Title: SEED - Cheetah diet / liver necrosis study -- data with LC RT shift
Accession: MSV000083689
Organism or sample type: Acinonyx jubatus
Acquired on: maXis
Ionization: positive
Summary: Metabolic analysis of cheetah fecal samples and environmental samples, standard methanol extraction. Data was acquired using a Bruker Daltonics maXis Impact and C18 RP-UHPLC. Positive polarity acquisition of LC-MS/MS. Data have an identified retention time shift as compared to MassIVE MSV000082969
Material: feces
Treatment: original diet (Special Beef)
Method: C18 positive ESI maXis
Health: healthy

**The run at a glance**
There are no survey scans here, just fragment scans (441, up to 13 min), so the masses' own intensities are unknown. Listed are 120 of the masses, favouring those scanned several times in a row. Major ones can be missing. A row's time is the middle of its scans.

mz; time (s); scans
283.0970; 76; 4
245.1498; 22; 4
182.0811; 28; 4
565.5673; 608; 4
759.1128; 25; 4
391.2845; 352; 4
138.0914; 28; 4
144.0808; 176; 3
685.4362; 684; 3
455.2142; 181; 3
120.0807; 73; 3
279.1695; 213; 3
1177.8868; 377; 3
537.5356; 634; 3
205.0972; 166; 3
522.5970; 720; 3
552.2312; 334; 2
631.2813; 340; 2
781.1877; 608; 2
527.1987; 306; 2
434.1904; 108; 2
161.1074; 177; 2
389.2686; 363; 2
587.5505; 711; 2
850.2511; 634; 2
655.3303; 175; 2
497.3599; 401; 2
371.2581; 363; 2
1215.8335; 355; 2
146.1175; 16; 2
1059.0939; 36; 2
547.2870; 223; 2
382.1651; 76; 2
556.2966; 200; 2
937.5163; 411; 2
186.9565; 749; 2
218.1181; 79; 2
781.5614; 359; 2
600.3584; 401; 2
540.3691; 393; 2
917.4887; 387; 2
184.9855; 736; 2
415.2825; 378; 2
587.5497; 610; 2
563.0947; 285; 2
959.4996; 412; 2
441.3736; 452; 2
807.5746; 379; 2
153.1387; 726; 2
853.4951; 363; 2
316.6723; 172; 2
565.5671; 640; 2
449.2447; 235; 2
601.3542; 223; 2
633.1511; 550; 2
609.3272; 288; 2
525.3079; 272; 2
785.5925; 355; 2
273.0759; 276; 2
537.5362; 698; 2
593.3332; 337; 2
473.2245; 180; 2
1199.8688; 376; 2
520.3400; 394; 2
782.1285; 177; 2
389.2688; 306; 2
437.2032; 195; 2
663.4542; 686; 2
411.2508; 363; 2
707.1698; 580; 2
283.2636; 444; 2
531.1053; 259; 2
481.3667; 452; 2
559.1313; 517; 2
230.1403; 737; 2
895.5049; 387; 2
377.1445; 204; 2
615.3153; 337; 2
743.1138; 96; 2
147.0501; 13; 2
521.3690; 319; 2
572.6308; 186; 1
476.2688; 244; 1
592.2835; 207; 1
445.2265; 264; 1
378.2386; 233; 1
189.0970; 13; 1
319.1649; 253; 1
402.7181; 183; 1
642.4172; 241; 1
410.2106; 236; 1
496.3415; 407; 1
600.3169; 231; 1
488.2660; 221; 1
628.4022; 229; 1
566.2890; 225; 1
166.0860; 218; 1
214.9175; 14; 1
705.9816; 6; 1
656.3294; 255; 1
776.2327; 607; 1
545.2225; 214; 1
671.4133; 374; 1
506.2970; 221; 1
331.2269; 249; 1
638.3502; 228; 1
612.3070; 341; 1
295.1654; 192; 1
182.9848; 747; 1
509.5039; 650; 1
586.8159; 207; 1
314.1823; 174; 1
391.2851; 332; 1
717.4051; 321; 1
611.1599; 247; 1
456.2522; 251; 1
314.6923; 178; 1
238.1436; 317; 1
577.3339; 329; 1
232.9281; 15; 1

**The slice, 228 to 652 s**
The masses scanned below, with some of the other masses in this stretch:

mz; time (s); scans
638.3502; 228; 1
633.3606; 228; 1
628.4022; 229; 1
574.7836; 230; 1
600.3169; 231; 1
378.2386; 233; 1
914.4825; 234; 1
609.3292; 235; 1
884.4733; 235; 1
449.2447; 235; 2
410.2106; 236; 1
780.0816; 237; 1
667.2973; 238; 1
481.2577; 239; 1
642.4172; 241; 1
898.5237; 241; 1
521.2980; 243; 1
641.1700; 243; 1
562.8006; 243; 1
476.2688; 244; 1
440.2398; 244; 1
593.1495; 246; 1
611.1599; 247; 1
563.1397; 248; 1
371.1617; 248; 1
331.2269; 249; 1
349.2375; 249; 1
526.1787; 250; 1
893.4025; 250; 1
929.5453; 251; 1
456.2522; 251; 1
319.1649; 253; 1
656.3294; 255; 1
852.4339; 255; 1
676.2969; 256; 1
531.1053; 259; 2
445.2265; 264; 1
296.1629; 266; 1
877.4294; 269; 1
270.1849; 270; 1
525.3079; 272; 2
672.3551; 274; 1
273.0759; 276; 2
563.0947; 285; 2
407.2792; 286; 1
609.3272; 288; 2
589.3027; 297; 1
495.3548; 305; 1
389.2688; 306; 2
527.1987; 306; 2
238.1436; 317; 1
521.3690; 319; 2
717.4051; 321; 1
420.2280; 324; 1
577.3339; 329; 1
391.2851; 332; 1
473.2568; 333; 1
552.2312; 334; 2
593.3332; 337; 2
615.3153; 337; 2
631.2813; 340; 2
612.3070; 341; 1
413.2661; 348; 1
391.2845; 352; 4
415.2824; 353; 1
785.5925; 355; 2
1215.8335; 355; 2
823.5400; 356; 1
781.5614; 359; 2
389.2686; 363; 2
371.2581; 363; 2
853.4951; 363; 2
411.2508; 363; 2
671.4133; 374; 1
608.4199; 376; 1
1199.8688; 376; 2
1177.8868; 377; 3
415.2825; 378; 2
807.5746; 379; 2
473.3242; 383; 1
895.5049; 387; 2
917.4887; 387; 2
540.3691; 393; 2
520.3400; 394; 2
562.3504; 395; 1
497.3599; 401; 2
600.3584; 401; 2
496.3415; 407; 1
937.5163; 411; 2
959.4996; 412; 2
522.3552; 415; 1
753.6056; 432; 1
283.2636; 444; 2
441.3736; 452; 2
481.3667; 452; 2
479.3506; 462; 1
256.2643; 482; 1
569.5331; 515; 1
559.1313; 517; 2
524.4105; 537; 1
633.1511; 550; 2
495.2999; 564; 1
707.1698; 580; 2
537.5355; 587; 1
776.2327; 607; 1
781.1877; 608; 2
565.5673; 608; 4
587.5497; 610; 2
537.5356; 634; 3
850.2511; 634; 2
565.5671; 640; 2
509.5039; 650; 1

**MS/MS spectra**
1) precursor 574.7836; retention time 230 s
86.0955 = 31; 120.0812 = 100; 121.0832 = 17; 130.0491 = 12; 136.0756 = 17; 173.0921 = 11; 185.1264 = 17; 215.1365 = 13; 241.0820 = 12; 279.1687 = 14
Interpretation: By mass alone: 173.0921 C7H13N2O3+, 136.0756 C8H10NO+, 120.0812 C8H10N+. Commonly read as 136.0756 (tyrosine immonium), 120.0812 (phenylalanine immonium), though other structures fit.

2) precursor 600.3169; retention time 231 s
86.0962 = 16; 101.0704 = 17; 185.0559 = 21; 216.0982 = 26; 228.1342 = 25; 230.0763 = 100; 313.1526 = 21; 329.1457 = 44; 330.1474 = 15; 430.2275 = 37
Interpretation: By mass alone: 101.0704 C4H9N2O+, 86.0962 C5H12N+. Commonly read as 86.0962 (leucine or isoleucine immonium), though other structures fit.

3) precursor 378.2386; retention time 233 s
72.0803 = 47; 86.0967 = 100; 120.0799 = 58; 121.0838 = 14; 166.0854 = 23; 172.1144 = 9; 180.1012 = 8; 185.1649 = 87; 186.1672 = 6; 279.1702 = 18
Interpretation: C20H32N3O4+; most likely C20H31N3O4 as [M+H]+. No structure assigned.
Candidates for C20H31N3O4 [M+H]+, with the chance of each: 0.19 Val-Leu-Phe, CC(C)CC(NC(=O)C(N)C(C)C)C(=O)NC(Cc1ccccc1)C(=O)O | 0.08 Val-Ile-Phe, CCC(C)C(NC(=O)C(N)C(C)C)C(=O)NC(Cc1ccccc1)C(=O)O | 0.73 not listed
Fragment ions: 279.1702: C15H23N2O3+ | 185.1649: C10H21N2O+ | 180.1012: C10H14NO2+ | 166.0854: C9H12NO2+ | 120.0799: C8H10N+ | 86.0967: C5H12N+ | 72.0803: C4H10N+

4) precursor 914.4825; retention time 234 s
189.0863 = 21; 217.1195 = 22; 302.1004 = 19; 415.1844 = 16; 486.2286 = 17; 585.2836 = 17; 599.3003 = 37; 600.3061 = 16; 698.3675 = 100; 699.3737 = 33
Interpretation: Best ion formula, uncertain: C40H68N9O15+.
Fragment ions: 698.3675: C26H52N9O13+ | 585.2836: C20H41N8O12+ | 415.1844: C18H23N8O4+ | 302.1004: C12H12N7O3+ | 217.1195: C10H13N6+ | 189.0863: C7H13N2O4+

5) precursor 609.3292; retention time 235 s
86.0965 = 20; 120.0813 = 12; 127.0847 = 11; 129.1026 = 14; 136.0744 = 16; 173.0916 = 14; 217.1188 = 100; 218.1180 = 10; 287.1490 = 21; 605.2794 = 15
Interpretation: C33H45N4O7+; most likely C33H44N4O7 as [M+H]+. No structure assigned. Likely class: Tetrapyrroles and derivatives. A better scan would help confirm this.
Fragment ions: 218.1180: C13H16NO2+ | 217.1188: C9H17N2O4+ | 173.0916: C7H13N2O3+ | 136.0744: C6H8N4+• | 129.1026: C6H13N2O+ | 120.0813: C8H10N+ | 86.0965: C5H12N+

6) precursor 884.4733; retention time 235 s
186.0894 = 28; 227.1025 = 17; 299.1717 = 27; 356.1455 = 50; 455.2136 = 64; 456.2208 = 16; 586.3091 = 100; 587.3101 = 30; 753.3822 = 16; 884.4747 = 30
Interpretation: Best ion formula, uncertain: C39H66N9O14+. This spectrum alone may not be enough to confirm it.
Fragment ions: 884.4747: C39H66N9O14+ (precursor) | 456.2208: C18H30N7O7+ | 227.1025: C10H15N2O4+

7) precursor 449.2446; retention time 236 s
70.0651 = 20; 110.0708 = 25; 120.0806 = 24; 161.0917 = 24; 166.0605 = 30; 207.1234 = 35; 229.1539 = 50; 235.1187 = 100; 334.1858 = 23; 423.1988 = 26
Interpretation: Reads as magnesium adduct ion (MgC17H37N4O8+).

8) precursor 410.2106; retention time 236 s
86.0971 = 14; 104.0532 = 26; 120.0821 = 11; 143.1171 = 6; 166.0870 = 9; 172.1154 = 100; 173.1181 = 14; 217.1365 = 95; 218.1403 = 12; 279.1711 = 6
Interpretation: C20H32N3O4S+; most likely C20H31N3O4S as [M+H]+. No structure assigned. Likely class: Polypeptides.
Fragment ions: 279.1711: C15H23N2O3+ | 217.1365: C10H21N2OS+ | 172.1154: C9H18NS+ | 166.0870: C9H12NO2+ | 143.1171: C7H15N2O+ | 104.0532: C4H10NS+ | 86.0971: C5H12N+

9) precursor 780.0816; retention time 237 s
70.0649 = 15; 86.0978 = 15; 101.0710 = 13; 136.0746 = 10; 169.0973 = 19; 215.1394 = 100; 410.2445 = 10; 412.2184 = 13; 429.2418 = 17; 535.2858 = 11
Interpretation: By mass alone: 169.0973 C8H13N2O2+, 101.0710 C4H9N2O+, 70.0649 C4H8N+.

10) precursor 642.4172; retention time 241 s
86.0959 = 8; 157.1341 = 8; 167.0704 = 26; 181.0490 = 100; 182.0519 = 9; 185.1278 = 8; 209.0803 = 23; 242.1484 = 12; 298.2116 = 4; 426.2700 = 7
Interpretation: C30H56N7O8+; most likely C30H55N7O8 as [M+H]+. No structure assigned. A better scan would help confirm this.
Fragment ions: 426.2700: C20H36N5O5+ | 298.2116: C15H28N3O3+ | 242.1484: C9H18N6O2+• | 209.0803: C11H13O4+ | 185.1278: C9H17N2O2+ | 181.0490: C9H9O4+ | 167.0704: C9H11O3+ | 157.1341: C8H17N2O+ | 86.0959: C5H12N+

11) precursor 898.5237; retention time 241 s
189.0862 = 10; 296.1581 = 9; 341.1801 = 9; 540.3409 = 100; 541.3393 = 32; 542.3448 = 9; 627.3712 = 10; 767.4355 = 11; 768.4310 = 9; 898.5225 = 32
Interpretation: Best ion formula, uncertain: C41H72N9O13+.
Fragment ions: 898.5225: C41H72N9O13+ (precursor) | 768.4310: C39H58N7O9+ | 767.4355: C40H59N6O9+ | 541.3393: C30H45N4O5+ | 341.1801: C14H29O9+ | 296.1581: C10H18N9O2+ | 189.0862: C7H13N2O4+

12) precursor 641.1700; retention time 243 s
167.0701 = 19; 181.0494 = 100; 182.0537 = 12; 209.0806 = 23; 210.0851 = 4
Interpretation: Best ion formula, uncertain: C28H33O17+.
Fragment ions: 209.0806: C11H13O4+ | 181.0494: C9H9O4+ | 167.0701: C9H11O3+

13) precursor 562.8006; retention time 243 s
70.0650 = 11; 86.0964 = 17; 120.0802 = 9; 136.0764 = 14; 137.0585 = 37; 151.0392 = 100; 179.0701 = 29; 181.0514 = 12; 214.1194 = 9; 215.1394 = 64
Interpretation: By mass alone: 120.0802 C8H10N+, 86.0964 C5H12N+, 70.0650 C4H8N+. Commonly read as 86.0964 (leucine or isoleucine immonium), though other structures fit.

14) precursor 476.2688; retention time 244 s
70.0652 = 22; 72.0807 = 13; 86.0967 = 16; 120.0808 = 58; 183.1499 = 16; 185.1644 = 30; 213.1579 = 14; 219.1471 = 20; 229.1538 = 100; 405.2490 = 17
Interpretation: By mass alone: 120.0808 C8H10N+, 86.0967 C5H12N+, 72.0807 C4H10N+, 70.0652 C4H8N+. Commonly read as 120.0808 (phenylalanine immonium), 86.0967 (leucine or isoleucine immonium), 70.0652 (proline immonium), though other structures fit.

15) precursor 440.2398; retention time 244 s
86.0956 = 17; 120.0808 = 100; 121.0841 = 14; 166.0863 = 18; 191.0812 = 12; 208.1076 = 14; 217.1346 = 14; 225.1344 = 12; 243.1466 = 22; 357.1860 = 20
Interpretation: By mass alone: 120.0808 C8H10N+. Commonly read as 120.0808 (phenylalanine immonium), though other structures fit.

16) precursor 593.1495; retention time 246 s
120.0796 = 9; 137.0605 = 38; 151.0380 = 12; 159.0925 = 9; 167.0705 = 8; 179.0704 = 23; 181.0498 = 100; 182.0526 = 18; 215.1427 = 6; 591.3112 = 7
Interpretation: Best ion formula, uncertain: C27H29O15+. Another ion of the same compound would help confirm this.
Fragment ions: 215.1427: C15H19O+ | 181.0498: C9H9O4+ | 179.0704: C10H11O3+ | 167.0705: C9H11O3+ | 151.0380: C8H7O3+ | 137.0605: C8H9O2+

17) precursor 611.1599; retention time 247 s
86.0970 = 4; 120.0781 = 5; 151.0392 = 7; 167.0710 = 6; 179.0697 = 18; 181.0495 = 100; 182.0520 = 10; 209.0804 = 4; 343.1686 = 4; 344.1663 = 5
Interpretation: Best ion formula, uncertain: C27H31O16+.
Fragment ions: 343.1686: C24H23O2+ | 181.0495: C9H9O4+ | 179.0697: C10H11O3+ | 167.0710: C9H11O3+ | 151.0392: C8H7O3+

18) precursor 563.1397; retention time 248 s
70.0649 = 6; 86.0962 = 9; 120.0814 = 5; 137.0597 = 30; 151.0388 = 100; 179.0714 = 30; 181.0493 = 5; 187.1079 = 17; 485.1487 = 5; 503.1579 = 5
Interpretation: By mass alone: 86.0962 C5H12N+, 70.0649 C4H8N+.

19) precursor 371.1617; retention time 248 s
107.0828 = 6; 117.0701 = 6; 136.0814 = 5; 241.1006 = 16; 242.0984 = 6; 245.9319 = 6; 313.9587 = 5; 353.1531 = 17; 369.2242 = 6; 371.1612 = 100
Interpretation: Best ion formula, uncertain: C20H23N2O5+. A better scan would help confirm this.

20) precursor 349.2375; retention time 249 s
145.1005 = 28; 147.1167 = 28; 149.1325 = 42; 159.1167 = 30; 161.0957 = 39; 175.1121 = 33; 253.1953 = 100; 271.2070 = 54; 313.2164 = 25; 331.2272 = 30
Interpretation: C21H33O4+; most likely C21H32O4 as [M+H]+. No structure assigned.
Candidates for C21H32O4 [M+H]+, with the chance of each: 0.44 CC(=O)C1(O)CCC2C3CCC4CC(O)CCC4(C)C3C(=O)CC21C | 0.30 Alfadolone, CC12CC(=O)C3C(CCC4CC(O)CCC43C)C1CCC2C(=O)CO | 0.06 CC(=O)C1(O)CCC2C3CC(=O)C4CC(O)CCC4(C)C3CCC21C | 0.20 not listed
Fragment ions: 331.2272: C21H31O3+ | 313.2164: C21H29O2+ | 253.1953: C19H25+ | 175.1121: C12H15O+ | 161.0957: C11H13O+ | 159.1167: C12H15+ | 149.1325: C11H17+ | 147.1167: C11H15+ | 145.1005: C11H13+

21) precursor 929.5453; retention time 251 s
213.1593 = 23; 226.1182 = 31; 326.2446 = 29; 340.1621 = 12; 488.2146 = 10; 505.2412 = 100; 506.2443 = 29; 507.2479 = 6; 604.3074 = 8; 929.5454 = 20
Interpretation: C45H73N10O11+; most likely C45H72N10O11 as [M+H]+. No structure assigned.
Fragment ions: 929.5454: C45H73N10O11+ (precursor) | 326.2446: C17H32N3O3+ | 226.1182: C10H16N3O3+ | 213.1593: C11H21N2O2+

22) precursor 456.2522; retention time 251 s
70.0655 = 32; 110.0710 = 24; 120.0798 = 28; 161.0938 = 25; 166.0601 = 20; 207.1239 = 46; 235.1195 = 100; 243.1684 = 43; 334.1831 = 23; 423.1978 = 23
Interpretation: By mass alone: 110.0710 C5H8N3+, 70.0655 C4H8N+. Commonly read as 110.0710 (histidine immonium), 70.0655 (proline immonium), though other structures fit.

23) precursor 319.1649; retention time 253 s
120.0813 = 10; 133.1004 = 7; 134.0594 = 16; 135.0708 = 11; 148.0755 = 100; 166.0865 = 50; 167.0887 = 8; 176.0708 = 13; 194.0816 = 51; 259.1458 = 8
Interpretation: C17H23N2O4+; most likely C17H22N2O4 as [M+H]+. No structure assigned.
Fragment ions: 194.0816: C10H12NO3+ | 176.0708: C10H10NO2+ | 166.0865: C9H12NO2+ | 148.0755: C9H10NO+ | 134.0594: C8H8NO+ | 133.1004: C10H13+ | 120.0813: C8H10N+

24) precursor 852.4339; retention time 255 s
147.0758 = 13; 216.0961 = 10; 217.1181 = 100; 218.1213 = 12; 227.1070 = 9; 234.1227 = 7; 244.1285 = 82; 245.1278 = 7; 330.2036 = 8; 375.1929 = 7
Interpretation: By mass alone: 147.0758 C5H11N2O3+.

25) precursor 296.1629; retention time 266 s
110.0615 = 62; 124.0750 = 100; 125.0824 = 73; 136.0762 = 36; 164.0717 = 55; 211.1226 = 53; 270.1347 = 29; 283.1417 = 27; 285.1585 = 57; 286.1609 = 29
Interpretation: By mass alone: 136.0762 C8H10NO+, 125.0824 C5H9N4+. Commonly read as 136.0762 (tyrosine immonium), though other structures fit.

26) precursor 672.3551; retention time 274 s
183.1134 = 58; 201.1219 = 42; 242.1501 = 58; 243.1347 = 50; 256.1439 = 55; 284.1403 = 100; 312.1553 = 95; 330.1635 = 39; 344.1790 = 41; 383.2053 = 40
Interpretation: Unassigned.

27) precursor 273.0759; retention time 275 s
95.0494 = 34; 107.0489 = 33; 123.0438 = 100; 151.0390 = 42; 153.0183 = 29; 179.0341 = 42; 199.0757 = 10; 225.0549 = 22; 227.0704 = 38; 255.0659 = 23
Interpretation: [M+H]+ of C15H12O5; best candidate, uncertain: BIDD:ER0071, O=C1c2c(O)cc(O)cc2OCC1c1ccc(O)cc1.
Candidates for C15H12O5 [M+H]+, with the chance of each: 0.52 BIDD:ER0071, O=C1c2c(O)cc(O)cc2OCC1c1ccc(O)cc1 | 0.18 6-Hydroxydihydrodaidzein, O=C1c2cc(O)c(O)cc2OCC1c1ccc(O)cc1 | 0.05 8-Hydroxydihydrodaidzein, O=C1c2ccc(O)c(O)c2OCC1c1ccc(O)cc1 | 0.04 7,8-dihydroxy-3-(4-hydroxyphenyl)-3,4-dihydrochromen-2-one, O=C1Oc2c(ccc(O)c2O)CC1c1ccc(O)cc1 | 0.21 not listed
Fragment ions: 255.0659: C15H11O4+ | 227.0704: C14H11O3+ | 225.0549: C14H9O3+ | 199.0757: C13H11O2+ | 179.0341: C9H7O4+ | 153.0183: C7H5O4+ | 151.0390: C8H7O3+ | 123.0438: C7H7O2+ | 107.0489: C7H7O+ | 95.0494: C6H7O+

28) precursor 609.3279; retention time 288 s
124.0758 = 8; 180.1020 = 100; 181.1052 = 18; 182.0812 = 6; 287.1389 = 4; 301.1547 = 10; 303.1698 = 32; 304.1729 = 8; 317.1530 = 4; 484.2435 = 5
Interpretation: C33H45N4O7+; most likely C33H44N4O7 as [M+H]+. No structure assigned.
Fragment ions: 484.2435: C26H34N3O6+ | 303.1698: C17H23N2O3+ | 301.1547: C17H21N2O3+ | 287.1389: C16H19N2O3+ | 182.0812: C9H12NO3+ | 180.1020: C10H14NO2+ | 124.0758: C7H10NO+

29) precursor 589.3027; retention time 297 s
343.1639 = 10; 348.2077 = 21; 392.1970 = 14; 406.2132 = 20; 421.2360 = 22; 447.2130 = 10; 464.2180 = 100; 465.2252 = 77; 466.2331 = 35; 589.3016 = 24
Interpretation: C33H41N4O6+; most likely C33H40N4O6 as [M+H]+. No structure assigned.
Candidates for C33H40N4O6 [M+H]+, with the chance of each: 0.13 CC=C1C(=CC2=NC(=Cc3[nH]c(CC4NC(=O)C(CC)=C4C)c(C)c3CCC(=O)O)C(CCC(=O)O)=C2C)NC(=O)C1C (in silico) | 0.87 not listed
Fragment ions: 589.3016: C33H41N4O6+ (precursor) | 466.2331: C26H32N3O5+ | 464.2180: C26H30N3O5+ | 406.2132: C24H28N3O3+ | 392.1970: C23H26N3O3+ | 348.2077: C22H26N3O+ | 343.1639: C19H23N2O4+

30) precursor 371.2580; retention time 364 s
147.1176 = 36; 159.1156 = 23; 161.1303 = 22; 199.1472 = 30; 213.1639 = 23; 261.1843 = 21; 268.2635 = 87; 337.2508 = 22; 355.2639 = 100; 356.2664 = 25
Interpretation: The ion is C24H35O3+.

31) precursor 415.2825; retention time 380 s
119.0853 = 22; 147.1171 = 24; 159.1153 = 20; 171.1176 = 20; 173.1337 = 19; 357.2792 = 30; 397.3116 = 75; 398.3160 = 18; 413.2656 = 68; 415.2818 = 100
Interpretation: The ion is C24H40NaO4+.

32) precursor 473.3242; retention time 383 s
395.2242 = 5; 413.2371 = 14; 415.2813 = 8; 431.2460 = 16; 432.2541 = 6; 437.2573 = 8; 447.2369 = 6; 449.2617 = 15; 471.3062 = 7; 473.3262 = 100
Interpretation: C27H46NaO5+; most likely C27H46O5 as [M+Na]+. No structure assigned.

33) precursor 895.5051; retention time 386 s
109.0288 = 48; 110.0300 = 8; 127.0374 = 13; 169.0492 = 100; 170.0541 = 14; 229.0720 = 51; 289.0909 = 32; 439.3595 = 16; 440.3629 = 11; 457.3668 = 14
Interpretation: Best ion formula, uncertain: C47H75O16+. Another ion of the same compound would help confirm this.
Fragment ions: 457.3668: C30H49O3+ | 289.0909: C12H17O8+ | 169.0492: C8H9O4+ | 109.0288: C6H5O2+

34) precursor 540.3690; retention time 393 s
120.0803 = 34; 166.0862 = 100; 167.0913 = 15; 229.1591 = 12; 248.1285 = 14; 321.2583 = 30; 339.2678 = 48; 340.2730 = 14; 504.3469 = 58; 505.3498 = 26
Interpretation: Likely Phe-DCA, CC(CCC(=O)NC(Cc1ccccc1)C(=O)O)C1CCC2C3CCC4CC(O)CCC4(C)C3CC(O)C12C (C33H49NO5, [M+H]+).
Candidates for C33H49NO5 [M+H]+, with the chance of each: 0.73 Phe-DCA, CC(CCC(=O)NC(Cc1ccccc1)C(=O)O)C1CCC2C3CCC4CC(O)CCC4(C)C3CC(O)C12C | 0.04 Phenylalanine conjugated chenodeoxycholic acid, CC(CCC(=O)NC(Cc1ccccc1)C(=O)O)C1CCC2C3C(O)CC4CC(O)CCC4(C)C3CCC12C | 0.23 not listed
Fragment ions: 504.3469: C33H46NO3+ | 339.2678: C24H35O+ | 321.2583: C24H33+ | 248.1285: C14H18NO3+ (piece *C(C)CCC(=O)NC(Cc1ccccc1)C(=O)O) | 229.1591: C16H21O+ | 166.0862: C9H12NO2+ (piece *NC(Cc1ccccc1)C(=O)O) | 120.0803: C8H10N+ phenylalanine immonium

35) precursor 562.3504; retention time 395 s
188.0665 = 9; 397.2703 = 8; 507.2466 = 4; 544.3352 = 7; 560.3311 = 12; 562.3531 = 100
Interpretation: Elutes with scan 34, and the two masses fit one molecule, C33H49NO5, as [M+H]+ there and [M+Na]+ here. That would make the ion C33H49NNaO5+.

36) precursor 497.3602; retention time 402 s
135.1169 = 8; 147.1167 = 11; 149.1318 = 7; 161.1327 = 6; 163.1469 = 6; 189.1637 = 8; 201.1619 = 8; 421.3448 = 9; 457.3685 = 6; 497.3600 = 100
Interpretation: By mass alone: 161.1327 C12H17+, 149.1318 C11H17+, 147.1167 C11H15+, 135.1169 C10H15+. Candidate ion formulas, none certain: C30H50NaO4+, score 0.25. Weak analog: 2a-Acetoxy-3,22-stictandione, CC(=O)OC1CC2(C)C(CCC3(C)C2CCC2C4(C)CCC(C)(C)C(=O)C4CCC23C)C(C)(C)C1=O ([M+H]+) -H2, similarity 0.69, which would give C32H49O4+.

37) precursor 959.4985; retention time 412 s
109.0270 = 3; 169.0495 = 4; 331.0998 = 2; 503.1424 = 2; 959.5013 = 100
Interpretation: C49H76NaO17+; most likely C49H76O17 as [M+Na]+. No structure assigned. Another ion of the same compound would help confirm this.
Fragment ions: 959.5013: C49H76NaO17+ (precursor) | 331.0998: C12H20NaO9+ | 169.0495: C8H9O4+

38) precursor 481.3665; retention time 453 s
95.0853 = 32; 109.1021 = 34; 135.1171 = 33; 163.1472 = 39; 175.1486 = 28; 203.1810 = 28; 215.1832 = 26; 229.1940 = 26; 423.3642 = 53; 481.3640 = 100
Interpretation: C30H50NaO3+; most likely C30H50O3 as [M+Na]+. No structure assigned.
Fragment ions: 481.3640: C30H50NaO3+ (precursor) | 229.1940: C17H25+ | 175.1486: C13H19+ | 163.1472: C12H19+ | 135.1171: C10H15+ | 95.0853: C7H11+

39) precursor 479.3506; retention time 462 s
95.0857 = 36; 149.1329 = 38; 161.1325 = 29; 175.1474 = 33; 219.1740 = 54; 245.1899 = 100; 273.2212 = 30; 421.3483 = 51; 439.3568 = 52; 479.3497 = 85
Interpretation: By mass alone: 161.1325 C12H17+, 149.1329 C11H17+, 95.0857 C7H11+. Candidate ion formulas, none certain: C32H47O3+, score 0.18.

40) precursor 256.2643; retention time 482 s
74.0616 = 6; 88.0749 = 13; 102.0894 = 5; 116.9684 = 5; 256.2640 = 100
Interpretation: Best ion formula, uncertain: C16H34NO+. A better scan would help confirm this.

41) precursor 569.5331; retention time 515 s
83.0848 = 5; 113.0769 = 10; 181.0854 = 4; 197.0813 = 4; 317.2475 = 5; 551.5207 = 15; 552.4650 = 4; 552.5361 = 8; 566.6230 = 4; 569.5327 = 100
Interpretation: Reads as inorganic or metal-containing ion. A better scan would help confirm this.

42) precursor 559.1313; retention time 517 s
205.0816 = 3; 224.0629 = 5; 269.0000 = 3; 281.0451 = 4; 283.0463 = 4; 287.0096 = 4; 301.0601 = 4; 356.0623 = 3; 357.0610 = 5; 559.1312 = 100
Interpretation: C25H27N4O7S2+; most likely C25H26N4O7S2 as [M+H]+. No structure assigned. A better scan would help confirm this.
Candidates for C25H26N4O7S2 [M+H]+, with the chance of each: 0.26 COc1cccc(C=NNC(=O)C2CN(S(=O)(=O)c3ccccc3)CCN2S(=O)(=O)c2ccccc2)c1O | 0.07 COc1cc(C=NNC(=O)C2CN(S(=O)(=O)c3ccccc3)CCN2S(=O)(=O)c2ccccc2)ccc1O | 0.67 not listed
Fragment ions: 559.1312: C25H27N4O7S2+ (precursor) | 357.0610: C19H17O3S2+ | 356.0623: C15H18NO5S2+ | 269.0000: C5H9N4O5S2+ | 205.0816: C7H13N2O5+

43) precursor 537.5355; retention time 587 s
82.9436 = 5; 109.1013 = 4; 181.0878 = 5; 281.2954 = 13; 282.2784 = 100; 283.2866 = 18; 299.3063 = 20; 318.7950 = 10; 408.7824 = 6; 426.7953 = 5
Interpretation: Tentatively N-[2-(hexadecanoylamino)ethyl]hexadecanamide, CCCCCCCCCCCCCCCC(=O)NCCNC(=O)CCCCCCCCCCCCCCC or a related isomer (C34H68N2O2, [M+H]+).
Fragment ions: 299.3063: C18H39N2O+ | 282.2784: C18H36NO+ | 281.2954: C18H37N2+ | 109.1013: C8H13+

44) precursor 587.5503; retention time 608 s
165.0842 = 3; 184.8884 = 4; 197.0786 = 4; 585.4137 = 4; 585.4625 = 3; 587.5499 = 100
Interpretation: The ion is C36H72N2NaO2+. Another ion of the same compound would help confirm this.

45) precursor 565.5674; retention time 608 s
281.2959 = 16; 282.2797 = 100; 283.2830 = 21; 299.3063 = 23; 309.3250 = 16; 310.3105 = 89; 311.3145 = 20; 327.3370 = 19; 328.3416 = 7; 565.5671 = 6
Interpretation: [M+H]+ of C36H72N2O2; probably N-[2-(hexadecanoylamino)ethyl]octadecanamide, CCCCCCCCCCCCCCCCCC(=O)NCCNC(=O)CCCCCCCCCCCCCCC or a near isomer. Likely class: Fatty Acyls.
Fragment ions: 565.5671: C36H73N2O2+ (precursor) | 327.3370: C20H43N2O+ | 310.3105: C20H40NO+ | 299.3063: C18H39N2O+ | 282.2797: C18H36NO+ | 281.2959: C18H37N2+

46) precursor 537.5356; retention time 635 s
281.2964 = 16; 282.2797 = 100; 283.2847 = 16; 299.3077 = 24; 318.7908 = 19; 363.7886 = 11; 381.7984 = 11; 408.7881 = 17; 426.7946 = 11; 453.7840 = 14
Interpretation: Tentatively N-[2-(hexadecanoylamino)ethyl]hexadecanamide, CCCCCCCCCCCCCCCC(=O)NCCNC(=O)CCCCCCCCCCCCCCC or a related isomer (C34H68N2O2, [M+H]+).

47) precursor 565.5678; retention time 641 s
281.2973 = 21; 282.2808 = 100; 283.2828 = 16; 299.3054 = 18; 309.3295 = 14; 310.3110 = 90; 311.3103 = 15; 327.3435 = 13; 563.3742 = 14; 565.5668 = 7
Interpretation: Best ion formula, uncertain: C36H73N2O2+. This spectrum alone may not be enough to confirm it.

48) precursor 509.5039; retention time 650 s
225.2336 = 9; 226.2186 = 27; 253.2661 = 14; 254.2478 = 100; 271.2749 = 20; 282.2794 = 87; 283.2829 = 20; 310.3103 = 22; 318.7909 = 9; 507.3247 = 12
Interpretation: Tentatively N-[2-(tetradecanoylamino)ethyl]hexadecanamide, CCCCCCCCCCCCCCCC(=O)NCCNC(=O)CCCCCCCCCCCCC or a related isomer (C32H64N2O2, [M+H]+). A better scan would help confirm this.
Fragment ions: 310.3103: C20H40NO+ | 282.2794: C18H36NO+ | 271.2749: C16H35N2O+ | 254.2478: C16H32NO+

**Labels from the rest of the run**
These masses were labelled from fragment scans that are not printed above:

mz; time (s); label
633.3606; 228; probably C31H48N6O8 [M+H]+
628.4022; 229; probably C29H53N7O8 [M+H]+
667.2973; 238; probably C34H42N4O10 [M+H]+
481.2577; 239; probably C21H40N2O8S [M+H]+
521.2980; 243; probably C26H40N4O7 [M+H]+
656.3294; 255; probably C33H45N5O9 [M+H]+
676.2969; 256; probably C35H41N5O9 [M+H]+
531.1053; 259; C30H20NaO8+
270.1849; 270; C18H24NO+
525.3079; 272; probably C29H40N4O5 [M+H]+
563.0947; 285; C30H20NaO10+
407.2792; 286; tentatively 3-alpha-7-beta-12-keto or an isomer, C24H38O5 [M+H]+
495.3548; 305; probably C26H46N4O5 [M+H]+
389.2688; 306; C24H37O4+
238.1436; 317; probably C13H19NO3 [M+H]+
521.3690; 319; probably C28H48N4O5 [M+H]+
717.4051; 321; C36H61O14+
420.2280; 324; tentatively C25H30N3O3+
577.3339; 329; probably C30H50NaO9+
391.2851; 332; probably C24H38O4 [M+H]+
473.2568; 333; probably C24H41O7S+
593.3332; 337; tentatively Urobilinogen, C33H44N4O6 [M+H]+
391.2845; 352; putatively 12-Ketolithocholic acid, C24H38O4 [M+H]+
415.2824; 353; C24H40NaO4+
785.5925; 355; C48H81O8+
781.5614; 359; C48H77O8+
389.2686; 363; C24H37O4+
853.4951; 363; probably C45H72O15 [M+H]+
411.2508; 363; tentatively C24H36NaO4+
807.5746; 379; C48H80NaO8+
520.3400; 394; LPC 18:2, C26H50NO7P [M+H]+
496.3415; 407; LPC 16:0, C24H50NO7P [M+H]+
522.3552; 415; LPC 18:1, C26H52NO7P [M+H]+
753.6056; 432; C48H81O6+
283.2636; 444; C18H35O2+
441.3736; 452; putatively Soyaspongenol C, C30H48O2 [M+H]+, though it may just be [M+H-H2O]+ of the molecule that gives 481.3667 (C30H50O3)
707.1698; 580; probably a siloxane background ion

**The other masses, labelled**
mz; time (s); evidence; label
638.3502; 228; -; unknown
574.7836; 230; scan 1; unknown
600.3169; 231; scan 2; unknown
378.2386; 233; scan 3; probably C20H31N3O4 [M+H]+
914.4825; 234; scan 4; tentatively C40H68N9O15+
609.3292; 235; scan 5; probably C33H44N4O7 [M+H]+
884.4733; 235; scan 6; tentatively C39H66N9O14+
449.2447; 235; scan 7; probably a magnesium adduct ion
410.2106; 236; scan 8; probably C20H31N3O4S [M+H]+
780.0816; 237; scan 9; unknown
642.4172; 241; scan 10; probably C30H55N7O8 [M+H]+
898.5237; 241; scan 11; tentatively C41H72N9O13+
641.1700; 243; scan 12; tentatively C28H33O17+
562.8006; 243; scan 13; unknown
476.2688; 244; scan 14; unknown
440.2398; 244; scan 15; unknown
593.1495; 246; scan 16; tentatively C27H29O15+
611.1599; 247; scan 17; tentatively C27H31O16+
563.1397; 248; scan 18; unknown
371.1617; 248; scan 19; tentatively C20H23N2O5+
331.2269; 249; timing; probably [M+H-H2O]+ of the molecule that gives 349.2375 (C21H32O4)
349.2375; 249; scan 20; probably C21H32O4 [M+H]+
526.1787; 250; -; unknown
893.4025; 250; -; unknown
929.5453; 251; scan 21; probably C45H72N10O11 [M+H]+
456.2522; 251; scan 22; unknown
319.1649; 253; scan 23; probably C17H22N2O4 [M+H]+
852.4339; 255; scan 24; unknown
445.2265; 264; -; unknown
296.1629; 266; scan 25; unknown
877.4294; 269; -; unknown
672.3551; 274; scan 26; unknown
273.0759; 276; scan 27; tentatively BIDD:ER0071, C15H12O5 [M+H]+
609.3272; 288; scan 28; probably C33H44N4O7 [M+H]+
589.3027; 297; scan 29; probably C33H40N4O6 [M+H]+
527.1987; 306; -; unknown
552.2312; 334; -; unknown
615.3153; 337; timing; probably [M+Na]+ of the molecule that gives 593.3332 (tentatively Urobilinogen)
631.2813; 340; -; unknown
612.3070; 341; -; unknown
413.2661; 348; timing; probably [M+Na]+ of the molecule that gives 391.2845 (putatively 12-Ketolithocholic acid)
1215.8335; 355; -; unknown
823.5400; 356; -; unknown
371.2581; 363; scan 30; probably C24H35O3+
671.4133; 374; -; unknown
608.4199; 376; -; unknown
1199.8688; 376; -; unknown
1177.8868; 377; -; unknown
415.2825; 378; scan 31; probably C24H40NaO4+
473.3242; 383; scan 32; probably C27H46O5 [M+Na]+
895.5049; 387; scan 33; tentatively C47H75O16+
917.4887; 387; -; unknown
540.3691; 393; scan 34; likely Phe-DCA, C33H49NO5 [M+H]+
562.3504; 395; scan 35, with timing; probably [M+Na]+ of the molecule that gives 540.3691 (likely Phe-DCA)
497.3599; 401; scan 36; unknown
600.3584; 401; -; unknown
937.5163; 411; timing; probably [M+H]+ of the molecule that gives 959.4996 (C49H76O17)
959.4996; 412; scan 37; probably C49H76O17 [M+Na]+
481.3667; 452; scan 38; probably C30H50O3 [M+Na]+
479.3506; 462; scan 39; unknown
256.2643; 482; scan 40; tentatively C16H34NO+
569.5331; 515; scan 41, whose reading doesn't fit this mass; unknown
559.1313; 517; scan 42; probably C25H26N4O7S2 [M+H]+
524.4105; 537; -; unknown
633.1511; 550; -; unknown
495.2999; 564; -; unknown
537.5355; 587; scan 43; tentatively N-[2-(hexadecanoylamino)ethyl]hexadecanamide or an isomer, C34H68N2O2 [M+H]+, usually a lab contaminant
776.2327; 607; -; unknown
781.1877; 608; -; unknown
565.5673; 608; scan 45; likely N-[2-(hexadecanoylamino)ethyl]octadecanamide or an isomer, C36H72N2O2 [M+H]+, usually a lab contaminant
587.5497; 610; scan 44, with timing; probably [M+Na]+ of the molecule that gives 565.5673 (likely N-[2-(hexadecanoylamino)ethyl]octadecanamide or an isomer), usually a lab contaminant
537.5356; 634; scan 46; tentatively N-[2-(hexadecanoylamino)ethyl]hexadecanamide or an isomer, C34H68N2O2 [M+H]+, usually a lab contaminant
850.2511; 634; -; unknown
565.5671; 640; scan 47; tentatively C36H73N2O2+
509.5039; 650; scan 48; tentatively N-[2-(tetradecanoylamino)ethyl]hexadecanamide or an isomer, C32H64N2O2 [M+H]+, usually a lab contaminant

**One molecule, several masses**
- At 249 s, 2 masses probably come from one molecule, C21H32O4: 349.2375 [M+H]+ and 331.2269 [M+H-H2O]+.
- At 337 s, 2 masses probably come from one molecule, tentatively Urobilinogen (C33H44N4O6): 593.3332 [M+H]+ and 615.3153 [M+Na]+.
- At 352 s, 2 masses probably come from one molecule, putatively 12-Ketolithocholic acid (C24H38O4): 391.2845 [M+H]+ and 413.2661 [M+Na]+.
- At 393 s, 2 masses probably come from one molecule, likely Phe-DCA (C33H49NO5): 540.3691 [M+H]+ and 562.3504 [M+Na]+.
- At 412 s, 2 masses probably come from one molecule, C49H76O17: 959.4996 [M+Na]+ and 937.5163 [M+H]+.
- At 608 s, 2 masses probably come from one molecule, likely N-[2-(hexadecanoylamino)ethyl]octadecanamide or an isomer (C36H72N2O2), usually a lab contaminant: 565.5673 [M+H]+ and 587.5497 [M+Na]+.